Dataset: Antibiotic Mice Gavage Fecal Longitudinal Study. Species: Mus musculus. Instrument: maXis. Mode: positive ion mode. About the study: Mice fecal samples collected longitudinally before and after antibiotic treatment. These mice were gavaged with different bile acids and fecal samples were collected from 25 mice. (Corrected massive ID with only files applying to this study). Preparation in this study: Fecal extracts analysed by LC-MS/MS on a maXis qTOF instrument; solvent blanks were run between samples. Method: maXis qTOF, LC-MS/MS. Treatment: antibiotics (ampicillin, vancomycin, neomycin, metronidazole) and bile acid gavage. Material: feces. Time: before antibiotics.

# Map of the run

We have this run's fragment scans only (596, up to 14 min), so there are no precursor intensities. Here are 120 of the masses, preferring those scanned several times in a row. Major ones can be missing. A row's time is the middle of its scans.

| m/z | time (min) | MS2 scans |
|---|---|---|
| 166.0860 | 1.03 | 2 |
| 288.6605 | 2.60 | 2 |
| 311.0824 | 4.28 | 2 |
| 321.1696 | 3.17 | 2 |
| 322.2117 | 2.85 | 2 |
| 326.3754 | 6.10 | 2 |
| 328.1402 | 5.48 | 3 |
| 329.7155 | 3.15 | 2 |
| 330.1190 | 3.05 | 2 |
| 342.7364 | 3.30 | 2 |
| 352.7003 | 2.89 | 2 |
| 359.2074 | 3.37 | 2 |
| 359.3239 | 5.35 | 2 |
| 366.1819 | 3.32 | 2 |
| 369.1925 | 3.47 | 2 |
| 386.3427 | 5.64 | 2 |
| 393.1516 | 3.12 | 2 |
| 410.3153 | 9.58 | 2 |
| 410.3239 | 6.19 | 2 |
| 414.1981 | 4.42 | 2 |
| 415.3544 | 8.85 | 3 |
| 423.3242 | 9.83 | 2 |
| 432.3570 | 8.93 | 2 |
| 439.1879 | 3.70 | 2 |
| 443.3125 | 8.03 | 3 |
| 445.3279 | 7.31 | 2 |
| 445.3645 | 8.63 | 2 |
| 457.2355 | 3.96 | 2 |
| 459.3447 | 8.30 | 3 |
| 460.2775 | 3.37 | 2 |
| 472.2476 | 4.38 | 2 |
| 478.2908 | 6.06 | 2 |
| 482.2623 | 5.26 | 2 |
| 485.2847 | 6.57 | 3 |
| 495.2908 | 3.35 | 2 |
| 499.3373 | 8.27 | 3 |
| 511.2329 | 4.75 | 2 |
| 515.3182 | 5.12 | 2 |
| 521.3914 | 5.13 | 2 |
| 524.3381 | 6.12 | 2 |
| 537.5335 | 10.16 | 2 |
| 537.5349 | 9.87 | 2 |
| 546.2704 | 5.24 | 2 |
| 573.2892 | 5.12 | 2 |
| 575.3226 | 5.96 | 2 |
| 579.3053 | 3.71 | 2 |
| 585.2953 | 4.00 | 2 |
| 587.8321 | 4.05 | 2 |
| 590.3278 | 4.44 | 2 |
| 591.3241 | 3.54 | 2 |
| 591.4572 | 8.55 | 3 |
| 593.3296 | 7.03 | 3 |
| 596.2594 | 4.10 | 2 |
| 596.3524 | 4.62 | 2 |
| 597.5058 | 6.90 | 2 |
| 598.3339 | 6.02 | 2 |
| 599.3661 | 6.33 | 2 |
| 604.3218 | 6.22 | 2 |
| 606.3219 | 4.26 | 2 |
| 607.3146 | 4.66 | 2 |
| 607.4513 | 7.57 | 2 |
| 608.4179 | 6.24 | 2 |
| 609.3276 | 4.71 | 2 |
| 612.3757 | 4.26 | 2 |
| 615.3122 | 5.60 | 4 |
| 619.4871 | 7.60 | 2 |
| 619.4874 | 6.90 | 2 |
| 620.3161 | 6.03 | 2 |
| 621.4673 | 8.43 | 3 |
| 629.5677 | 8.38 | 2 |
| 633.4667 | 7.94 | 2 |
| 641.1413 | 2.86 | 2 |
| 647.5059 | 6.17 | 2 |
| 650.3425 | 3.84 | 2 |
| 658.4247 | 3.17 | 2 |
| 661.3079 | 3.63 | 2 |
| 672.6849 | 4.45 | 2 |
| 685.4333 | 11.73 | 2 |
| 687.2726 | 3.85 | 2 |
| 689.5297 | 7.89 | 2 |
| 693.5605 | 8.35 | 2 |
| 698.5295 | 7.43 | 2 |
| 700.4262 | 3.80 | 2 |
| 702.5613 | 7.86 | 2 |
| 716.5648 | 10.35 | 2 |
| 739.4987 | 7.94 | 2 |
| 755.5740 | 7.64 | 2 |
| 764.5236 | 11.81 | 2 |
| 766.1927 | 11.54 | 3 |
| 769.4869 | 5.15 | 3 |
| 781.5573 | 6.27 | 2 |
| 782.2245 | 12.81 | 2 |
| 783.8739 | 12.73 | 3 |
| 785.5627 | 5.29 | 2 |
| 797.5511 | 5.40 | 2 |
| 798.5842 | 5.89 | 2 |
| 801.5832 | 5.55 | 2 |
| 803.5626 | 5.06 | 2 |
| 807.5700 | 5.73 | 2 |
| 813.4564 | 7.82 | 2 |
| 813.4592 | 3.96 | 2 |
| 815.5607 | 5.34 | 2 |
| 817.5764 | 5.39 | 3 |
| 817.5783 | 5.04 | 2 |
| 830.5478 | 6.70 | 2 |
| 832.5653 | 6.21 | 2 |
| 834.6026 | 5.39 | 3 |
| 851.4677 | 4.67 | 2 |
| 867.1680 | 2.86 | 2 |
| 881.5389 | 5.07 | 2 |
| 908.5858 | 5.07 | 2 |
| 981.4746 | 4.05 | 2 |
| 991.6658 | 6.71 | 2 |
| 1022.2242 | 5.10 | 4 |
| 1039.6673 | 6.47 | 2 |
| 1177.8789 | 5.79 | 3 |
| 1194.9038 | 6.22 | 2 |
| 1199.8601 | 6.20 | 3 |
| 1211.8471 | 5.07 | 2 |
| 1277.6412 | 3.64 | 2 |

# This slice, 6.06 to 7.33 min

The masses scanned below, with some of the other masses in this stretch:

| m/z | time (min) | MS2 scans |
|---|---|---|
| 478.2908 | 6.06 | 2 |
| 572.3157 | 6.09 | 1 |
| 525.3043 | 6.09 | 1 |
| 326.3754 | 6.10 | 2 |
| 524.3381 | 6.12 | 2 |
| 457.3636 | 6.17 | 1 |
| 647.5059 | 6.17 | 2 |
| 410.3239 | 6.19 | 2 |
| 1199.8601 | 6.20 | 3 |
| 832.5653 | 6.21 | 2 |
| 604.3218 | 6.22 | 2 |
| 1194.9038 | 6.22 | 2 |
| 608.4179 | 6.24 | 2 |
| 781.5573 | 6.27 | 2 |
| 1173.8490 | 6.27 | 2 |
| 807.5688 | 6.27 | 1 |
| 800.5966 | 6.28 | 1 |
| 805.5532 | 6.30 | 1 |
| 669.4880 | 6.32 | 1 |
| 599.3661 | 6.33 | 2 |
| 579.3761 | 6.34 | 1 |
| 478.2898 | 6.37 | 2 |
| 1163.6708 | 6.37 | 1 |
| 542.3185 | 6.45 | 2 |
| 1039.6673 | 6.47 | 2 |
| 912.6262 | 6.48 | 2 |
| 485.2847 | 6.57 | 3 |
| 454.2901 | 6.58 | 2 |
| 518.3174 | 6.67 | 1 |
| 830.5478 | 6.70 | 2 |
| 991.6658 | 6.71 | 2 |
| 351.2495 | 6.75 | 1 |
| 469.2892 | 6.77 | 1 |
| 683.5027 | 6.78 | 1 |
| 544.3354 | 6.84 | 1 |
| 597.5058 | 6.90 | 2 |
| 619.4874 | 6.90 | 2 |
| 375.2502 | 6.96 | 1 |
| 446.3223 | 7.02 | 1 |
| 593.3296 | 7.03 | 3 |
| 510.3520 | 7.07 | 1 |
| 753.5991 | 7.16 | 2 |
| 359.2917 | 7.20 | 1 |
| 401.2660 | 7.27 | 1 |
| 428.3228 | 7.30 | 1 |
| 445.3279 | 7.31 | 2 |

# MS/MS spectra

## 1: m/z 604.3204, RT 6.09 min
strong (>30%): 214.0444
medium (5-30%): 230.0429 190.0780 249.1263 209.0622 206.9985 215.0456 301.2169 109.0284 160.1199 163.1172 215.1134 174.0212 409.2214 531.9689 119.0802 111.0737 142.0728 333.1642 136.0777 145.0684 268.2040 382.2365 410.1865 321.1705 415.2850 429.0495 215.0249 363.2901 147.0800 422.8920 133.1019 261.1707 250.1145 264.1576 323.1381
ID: Low-mass fragments fit 133.1019 C10H13+, 119.0802 C4H11N2O2+.

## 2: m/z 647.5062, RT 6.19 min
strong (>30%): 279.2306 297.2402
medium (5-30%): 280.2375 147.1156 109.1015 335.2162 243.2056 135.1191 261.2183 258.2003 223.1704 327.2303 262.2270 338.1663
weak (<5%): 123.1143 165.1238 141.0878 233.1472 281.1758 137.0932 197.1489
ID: Best ion formula, uncertain: C36H71O9+. This scan alone may not settle the call. (p = 0.79).
Fragment ions: 109.1015 C8H13+ | 147.1156 C11H15+ | 223.1704 C14H23O2+ | 279.2306 C18H31O2+ | 281.1758 C16H25O4+ | 297.2402 C18H33O3+ | 327.2303 C22H31O2+
Ranked candidates for C36H70O9 [M+H]+: O=C(O)CCCCCCCC(O)C(O)CCCCCCCCOC(=O)CCCCCCCC(O)C(O)CCCCCCCCO 0.15 | not listed 0.85

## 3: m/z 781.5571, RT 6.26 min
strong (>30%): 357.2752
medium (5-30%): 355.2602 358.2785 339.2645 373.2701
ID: Composition C48H77O8+; not identified further. (p = 0.98). Likely class: Steroids and steroid derivatives.
Fragment ions: 355.2602 C24H35O2+ | 357.2752 C24H37O2+ | 373.2701 C24H37O3+
Ranked candidates: 7alpha-hydroxy-3-oxo-5beta-cholan-24-oate, CC(CCC(=O)O)C1CCC2C3C(O)CC4CC(=O)CCC4(C)C3CCC12C as [2M+H]+ 0.10 | CC(CCC(=O)O)C1CCC2C3C(O)CC4CC(OC(=O)CCC(C)C5CCC6C7C(O)CC8CC(O)CCC8(C)C7CC(=O)C56C)CCC4(C)C3CCC12C as [M+H]+ 0.05 | 12alpha-hydroxy-3-oxo-5beta-cholan-24-oate, CC(CCC(=O)O)C1CCC2C3CCC4CC(=O)CCC4(C)C3CC(O)C12C as [2M+H]+ 0.04 | not listed 0.81

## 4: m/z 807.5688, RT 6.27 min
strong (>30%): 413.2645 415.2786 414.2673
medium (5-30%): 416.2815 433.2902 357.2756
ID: Composition C48H80NaO8+; not identified further. (p = 1.00). Likely class: Steroids and steroid derivatives.
Fragment ions: 415.2786 C24H40NaO4+

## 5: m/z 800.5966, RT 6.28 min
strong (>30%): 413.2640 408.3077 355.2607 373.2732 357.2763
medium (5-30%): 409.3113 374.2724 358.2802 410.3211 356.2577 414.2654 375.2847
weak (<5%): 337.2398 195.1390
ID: Best ion formula, uncertain: C48H82NO8+. (p = 0.62).
Fragment ions: 195.1390 C12H19O2+ | 355.2607 C24H35O2+ | 356.2577 C23H34NO2+ | 357.2763 C24H37O2+ | 373.2732 C24H37O3+ | 374.2724 C23H36NO3+
Ranked candidates for C48H78O8 [M+NH4]+: CC(CCC(=O)O)C1CCC2C3C(O)CC4CC(OC(=O)CCC(C)C5CCC6C7C(O)CC8CC(O)CCC8(C)C7CC(O)C56C)CCC4(C)C3CCC12C 0.31 | CC(CCC(=O)OC1CCC2(C)C(C1)CC(O)C1C2CC(O)C2(C)C(C(C)CCC(=O)O)CCC12)C1CCC2C3C(O)CC4CC(O)CCC4(C)C3CCC12C 0.11 | CC(CCC(=O)OC1CCC2(C)C(C1)CC(O)C1C2CC(O)C2(C)C(C(C)CCC(=O)O)CCC12)C1CCC2C3CCC4CC(O)CCC4(C)C3CC(O)C12C 0.08 | not listed 0.50

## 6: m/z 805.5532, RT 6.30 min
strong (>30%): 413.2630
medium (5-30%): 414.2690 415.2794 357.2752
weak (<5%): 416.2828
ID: Tentatively CC(CCC(=O)O)C1CCC2C3C(O)CC4CC(OC(=O)CCC(C)C5CCC6C7C(O)CC8CC(O)CCC8(C)C7CC(O)C56C)CCC4(C)C3CCC12C or a related isomer (C48H78O8, [M+Na]+). This ion alone may not settle the call. (p = 0.51).
Fragment ions: 413.2630 C24H38NaO4+ | 415.2794 C24H40NaO4+

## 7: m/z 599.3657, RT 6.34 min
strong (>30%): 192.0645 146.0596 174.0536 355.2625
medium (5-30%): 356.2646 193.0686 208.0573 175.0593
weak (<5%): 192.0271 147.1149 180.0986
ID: Likely formula C34H47NO7 ([M+NH4]+, ion C34H51N2O7+). (p = 0.94). Likely class: Steroids and steroid derivatives.
Fragment ions: 146.0596 C9H8NO+ | 174.0536 C10H8NO2+ | 192.0645 C10H10NO3+
Ranked candidates for C34H47NO7 [M+NH4]+: CC(CCC(=O)O)C1CCC2C3C(O)CC4CC(OC(=O)CC5C(=O)Nc6ccccc65)CCC4(C)C3CC(O)C12C (in silico) 0.15 | not listed 0.85

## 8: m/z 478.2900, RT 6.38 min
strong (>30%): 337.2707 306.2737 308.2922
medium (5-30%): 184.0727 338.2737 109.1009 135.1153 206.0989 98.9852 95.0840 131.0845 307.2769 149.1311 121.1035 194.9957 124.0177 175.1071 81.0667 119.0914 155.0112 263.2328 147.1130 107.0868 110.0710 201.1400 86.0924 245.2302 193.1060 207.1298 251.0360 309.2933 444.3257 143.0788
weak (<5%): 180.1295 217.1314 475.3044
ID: Composition C23H45NO7P+; not identified further. (p = 1.00). Likely class: Glycerophospholipids.
Fragment ions: 95.0840 C7H11+ | 98.9852 H4O4P+ | 107.0868 C8H11+ | 109.1009 C8H13+ | 131.0845 C10H11+ | 135.1153 C10H15+ | 149.1311 C11H17+ | 184.0727 C5H15NO4P+ | 308.2922 C20H38NO+ | 337.2707 C21H37O3+

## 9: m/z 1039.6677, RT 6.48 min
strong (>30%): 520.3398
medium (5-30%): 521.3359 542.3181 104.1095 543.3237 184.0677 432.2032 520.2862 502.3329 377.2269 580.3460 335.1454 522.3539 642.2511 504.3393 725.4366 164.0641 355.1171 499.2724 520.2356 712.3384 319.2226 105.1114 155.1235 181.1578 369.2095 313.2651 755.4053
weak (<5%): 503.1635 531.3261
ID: Best ion formula, uncertain: C52H101N2O14P2+. This scan alone may not settle the call. Some main peaks are unassigned, so the spectrum may be mixed.

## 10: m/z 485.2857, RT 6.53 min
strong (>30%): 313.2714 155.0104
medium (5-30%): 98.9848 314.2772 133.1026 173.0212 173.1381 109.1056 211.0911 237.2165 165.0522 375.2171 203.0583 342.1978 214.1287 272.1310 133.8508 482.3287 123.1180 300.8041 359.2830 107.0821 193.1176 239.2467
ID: Likely the lipid LPG 16:0 (C22H45O9P, [M+H]+). (p = 0.73).
Fragment ions: 98.9848 H4O4P+ | 123.1180 C9H15+ | 133.1026 C10H13+ | 155.0104 C3H8O5P+ | 173.0212 C3H10O6P+ | 313.2714 C19H37O3+ | 375.2171 C15H36O8P+

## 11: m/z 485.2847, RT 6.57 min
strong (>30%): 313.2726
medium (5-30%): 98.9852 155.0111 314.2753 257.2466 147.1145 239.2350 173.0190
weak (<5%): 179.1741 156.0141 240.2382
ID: Level 3: C22H45O9P | [M+H]+ | LPG 16:0 or isomer. Compound class: lysophosphatidylglycerol.
Fragment ions: 239.2350 C16H31O+ | 257.2466 C16H33O2+ | 313.2726 C19H37O3+

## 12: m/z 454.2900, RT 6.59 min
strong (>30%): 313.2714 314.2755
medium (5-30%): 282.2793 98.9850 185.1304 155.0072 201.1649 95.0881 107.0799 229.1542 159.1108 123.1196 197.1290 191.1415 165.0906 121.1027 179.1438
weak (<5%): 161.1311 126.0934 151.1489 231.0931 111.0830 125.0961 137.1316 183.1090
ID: Level 3: LPE 16:0 | C21H44NO7P | [M+H]+.
Fragment ions: 98.9850 H4O4P+ | 121.1027 C9H13+ | 125.0961 C8H13O+ | 137.1316 C10H17+ | 151.1489 C11H19+ | 161.1311 C12H17+ | 165.0906 C10H13O2+ | 179.1438 C12H19O+ | 191.1415 C13H19O+ | 197.1290 C8H22O3P+ | 201.1649 C15H21+ | 282.2793 C18H36NO+ | 313.2714 C19H37O3+

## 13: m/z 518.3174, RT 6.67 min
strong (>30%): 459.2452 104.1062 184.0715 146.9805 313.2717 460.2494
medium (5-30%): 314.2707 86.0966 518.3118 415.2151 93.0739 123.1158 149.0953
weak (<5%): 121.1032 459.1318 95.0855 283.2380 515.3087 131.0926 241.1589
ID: Tentative: LPC 16:0 (C24H50NO7P, [M+Na]+). Branching and the place of the chain on the backbone are not determined. Compound class: lysophosphatidylcholine.
Fragment ions: 86.0966 C5H12N+ | 95.0855 C7H11+ | 104.1062 C5H14NO+ | 146.9805 C2H5NaO4P+ | 313.2717 C19H37O3+ | 459.2452 C21H41NaO7P+ (loss of C3H9N)

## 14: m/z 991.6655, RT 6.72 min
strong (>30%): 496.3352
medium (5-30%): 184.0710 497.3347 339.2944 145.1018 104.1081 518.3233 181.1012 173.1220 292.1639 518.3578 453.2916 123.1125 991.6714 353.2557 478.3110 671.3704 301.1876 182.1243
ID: Elutes with scan 13, and together they fit one molecule, C24H50NO7P, as [M+Na]+ there and [2M+H]+ here. So this ion is probably C48H101N2O14P2+.
Fragment ions: 104.1081 C5H14NO+ | 145.1018 C11H13+ | 301.1876 C11H30N2O5P+ | 991.6714 C48H101N2O14P2+ (precursor)

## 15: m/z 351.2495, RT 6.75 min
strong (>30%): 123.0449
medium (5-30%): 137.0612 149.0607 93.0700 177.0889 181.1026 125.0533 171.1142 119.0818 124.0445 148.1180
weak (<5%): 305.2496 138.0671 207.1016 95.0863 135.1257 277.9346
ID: Best ion formula, uncertain: C19H36NaO4+. This ion alone may not settle the call. (p = 0.90).
Fragment ions: 93.0700 C7H9+ | 95.0863 C7H11+ | 123.0449 C7H7O2+ | 137.0612 C8H9O2+ | 177.0889 C9H14NaO2+

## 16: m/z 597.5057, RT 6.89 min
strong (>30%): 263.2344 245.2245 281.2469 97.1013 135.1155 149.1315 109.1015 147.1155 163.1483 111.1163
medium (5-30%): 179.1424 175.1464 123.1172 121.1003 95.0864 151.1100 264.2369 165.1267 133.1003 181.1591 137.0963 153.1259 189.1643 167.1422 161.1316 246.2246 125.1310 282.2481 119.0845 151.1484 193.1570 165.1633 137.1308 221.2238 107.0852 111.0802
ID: Composition C36H69O6+; not identified further. (p = 0.99). Likely class: Fatty Acyls.
Fragment ions: 95.0864 C7H11+ | 97.1013 C7H13+ | 107.0852 C8H11+ | 109.1015 C8H13+ | 111.0802 C7H11O+ | 111.1163 C8H15+ | 119.0845 C9H11+ | 121.1003 C9H13+ | 123.1172 C9H15+ | 125.1310 C9H17+ | 133.1003 C10H13+ | 135.1155 C10H15+ | 137.0963 C9H13O+ | 137.1308 C10H17+ | 147.1155 C11H15+ | 149.1315 C11H17+ | 151.1484 C11H19+ | 153.1259 C10H17O+ | 161.1316 C12H17+ | 163.1483 C12H19+ | 165.1267 C11H17O+ | 165.1633 C12H21+ | 167.1422 C11H19O+ | 175.1464 C13H19+ | 179.1424 C12H19O+ | 181.1591 C12H21O+ | 189.1643 C14H21+ | 193.1570 C13H21O+ | 245.2245 C18H29+ | 263.2344 C18H31O+ | 281.2469 C18H33O2+

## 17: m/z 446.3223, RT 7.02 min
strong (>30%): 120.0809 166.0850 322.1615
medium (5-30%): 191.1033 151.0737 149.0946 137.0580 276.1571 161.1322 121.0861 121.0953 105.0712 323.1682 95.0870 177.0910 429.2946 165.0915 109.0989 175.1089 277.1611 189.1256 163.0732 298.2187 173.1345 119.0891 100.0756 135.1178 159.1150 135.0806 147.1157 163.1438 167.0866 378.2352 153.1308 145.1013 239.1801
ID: Best ion formula, uncertain: C27H44NO4+. (p = 0.86).
Fragment ions: 95.0870 C7H11+ | 100.0756 C5H10NO+ | 105.0712 C8H9+ | 120.0809 C8H10N+ | 135.0806 C9H11O+ | 135.1178 C10H15+ | 137.0580 C8H9O2+ | 145.1013 C11H13+ | 147.1157 C11H15+ | 149.0946 C10H13O+ | 151.0737 C9H11O2+ | 161.1322 C12H17+ | 165.0915 C10H13O2+ | 166.0850 C9H12NO2+ | 177.0910 C11H13O2+ | 189.1256 C13H17O+ | 239.1801 C18H23+ | 276.1571 C16H22NO3+ | 298.2187 C20H28NO+

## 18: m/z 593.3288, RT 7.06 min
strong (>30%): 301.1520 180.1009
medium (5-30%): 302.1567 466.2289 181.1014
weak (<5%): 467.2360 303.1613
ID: Likely formula C33H44N4O6 ([M+H]+, ion C33H45N4O6+). (p = 0.98). Likely class: Tetrapyrroles and derivatives.
Fragment ions: 180.1009 C10H14NO2+ | 466.2289 C26H32N3O5+ | 467.2360 C30H31N2O3+
Ranked candidates for C33H44N4O6 [M+H]+: Urobilinogen, CCC1=C(C)C(Cc2[nH]c(Cc3[nH]c(CC4NC(=O)C(C)=C4CC)c(C)c3CCC(=O)O)c(CCC(=O)O)c2C)NC1=O 0.45 | not listed 0.55

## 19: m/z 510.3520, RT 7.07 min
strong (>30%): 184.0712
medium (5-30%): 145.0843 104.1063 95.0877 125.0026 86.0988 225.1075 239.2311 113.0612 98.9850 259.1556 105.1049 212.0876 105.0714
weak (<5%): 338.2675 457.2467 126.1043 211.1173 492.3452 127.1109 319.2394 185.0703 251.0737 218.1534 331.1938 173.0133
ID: Lipid: LPC 17:0 (C25H52NO7P, [M+H]+). The spectrum gives chain length, not branching or attachment site.
Fragment ions: 98.9850 H4O4P+ | 104.1063 C5H14NO+ | 105.0714 C8H9+ | 113.0612 C6H9O2+ | 127.1109 C8H15O+ | 145.0843 C7H13O3+ | 218.1534 C14H20NO+ | 319.2394 C17H36O3P+ | 492.3452 C25H51NO6P+ (loss of H2O)

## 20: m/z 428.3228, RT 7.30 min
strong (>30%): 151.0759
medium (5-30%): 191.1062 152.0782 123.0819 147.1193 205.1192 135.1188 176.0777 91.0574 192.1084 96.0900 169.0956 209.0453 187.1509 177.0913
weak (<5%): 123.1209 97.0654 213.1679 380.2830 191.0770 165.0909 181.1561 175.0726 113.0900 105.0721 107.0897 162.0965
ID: Best ion formula, uncertain: C28H43O3+. The selected precursor is its M+1 isotope peak. (p = 0.58)

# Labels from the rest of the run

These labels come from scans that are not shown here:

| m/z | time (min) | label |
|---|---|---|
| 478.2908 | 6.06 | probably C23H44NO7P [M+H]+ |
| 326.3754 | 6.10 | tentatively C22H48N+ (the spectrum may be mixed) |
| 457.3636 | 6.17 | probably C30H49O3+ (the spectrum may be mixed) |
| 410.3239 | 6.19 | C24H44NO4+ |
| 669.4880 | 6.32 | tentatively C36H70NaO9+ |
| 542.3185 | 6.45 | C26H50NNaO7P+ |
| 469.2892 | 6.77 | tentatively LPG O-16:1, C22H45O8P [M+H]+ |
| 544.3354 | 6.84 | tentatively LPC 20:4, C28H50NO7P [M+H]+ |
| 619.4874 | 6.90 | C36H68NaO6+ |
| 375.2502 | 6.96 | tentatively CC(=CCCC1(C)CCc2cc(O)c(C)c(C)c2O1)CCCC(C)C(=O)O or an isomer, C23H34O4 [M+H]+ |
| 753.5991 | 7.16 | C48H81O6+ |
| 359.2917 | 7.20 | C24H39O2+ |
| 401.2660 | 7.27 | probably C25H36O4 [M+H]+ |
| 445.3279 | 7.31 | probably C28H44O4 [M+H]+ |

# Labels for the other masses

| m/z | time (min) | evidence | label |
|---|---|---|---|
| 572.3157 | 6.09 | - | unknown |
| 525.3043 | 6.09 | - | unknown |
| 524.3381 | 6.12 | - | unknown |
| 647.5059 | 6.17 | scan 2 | tentatively C36H71O9+ |
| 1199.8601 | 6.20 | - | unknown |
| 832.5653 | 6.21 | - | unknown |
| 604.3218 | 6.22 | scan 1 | unknown |
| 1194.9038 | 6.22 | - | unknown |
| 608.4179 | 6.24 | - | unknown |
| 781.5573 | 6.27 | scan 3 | C48H77O8+ |
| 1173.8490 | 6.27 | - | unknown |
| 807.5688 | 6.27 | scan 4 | C48H80NaO8+ |
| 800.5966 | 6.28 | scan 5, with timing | probably [M+NH4]+ of the molecule that gives 805.5532 (C48H78O8) |
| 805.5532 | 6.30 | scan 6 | tentatively CC(CCC(=O)O)C1CCC2C3C(O)CC4CC(OC(=O)CCC(C)C5CCC6C7C(O)CC8CC(O)CCC8(C)C7CC(O)C56C)CCC4(C)C3CCC12C or an isomer, C48H78O8 [M+Na]+ |
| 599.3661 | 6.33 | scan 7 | probably C34H47NO7 [M+NH4]+ |
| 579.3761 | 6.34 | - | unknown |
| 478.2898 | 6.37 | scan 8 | C23H45NO7P+ |
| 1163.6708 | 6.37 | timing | probably [2M+H]+ of the molecule that gives 599.3661 (C34H47NO7) |
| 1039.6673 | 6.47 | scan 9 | tentatively C52H101N2O14P2+ (the spectrum may be mixed) |
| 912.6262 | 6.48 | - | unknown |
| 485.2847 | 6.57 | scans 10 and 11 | likely LPG 16:0, C22H45O9P [M+H]+ |
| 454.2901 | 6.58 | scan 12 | LPE 16:0, C21H44NO7P [M+H]+ |
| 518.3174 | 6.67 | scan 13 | tentatively LPC 16:0 or an isomer, C24H50NO7P [M+Na]+ |
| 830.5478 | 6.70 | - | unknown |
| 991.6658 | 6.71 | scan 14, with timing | probably [2M+H]+ of the molecule that gives 518.3174 (tentatively LPC 16:0 or an isomer) |
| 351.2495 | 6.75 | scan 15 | tentatively C19H36NaO4+ |
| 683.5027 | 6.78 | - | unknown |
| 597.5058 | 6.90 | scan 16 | C36H69O6+ |
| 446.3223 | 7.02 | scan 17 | tentatively C27H44NO4+ |
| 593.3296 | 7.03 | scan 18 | probably C33H44N4O6 [M+H]+ |
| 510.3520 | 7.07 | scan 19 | LPC 17:0, C25H52NO7P [M+H]+ |
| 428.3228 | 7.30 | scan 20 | perhaps an isotope peak of C28H43O3+ |

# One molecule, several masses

- At 6.30 min, 2 masses probably come from one molecule, tentatively CC(CCC(=O)O)C1CCC2C3C(O)CC4CC(OC(=O)CCC(C)C5CCC6C7C(O)CC8CC(O)CCC8(C)C7CC(O)C56C)CCC4(C)C3CCC12C or an isomer (C48H78O8): 805.5532 [M+Na]+ and 800.5966 [M+NH4]+.
- At 6.33 min, 2 masses probably come from one molecule, C34H47NO7: 599.3661 [M+NH4]+ and 1163.6708 [2M+H]+.
- At 6.67 min, 2 masses probably come from one molecule, tentatively LPC 16:0 or an isomer (C24H50NO7P): 518.3174 [M+Na]+ and 991.6658 [2M+H]+.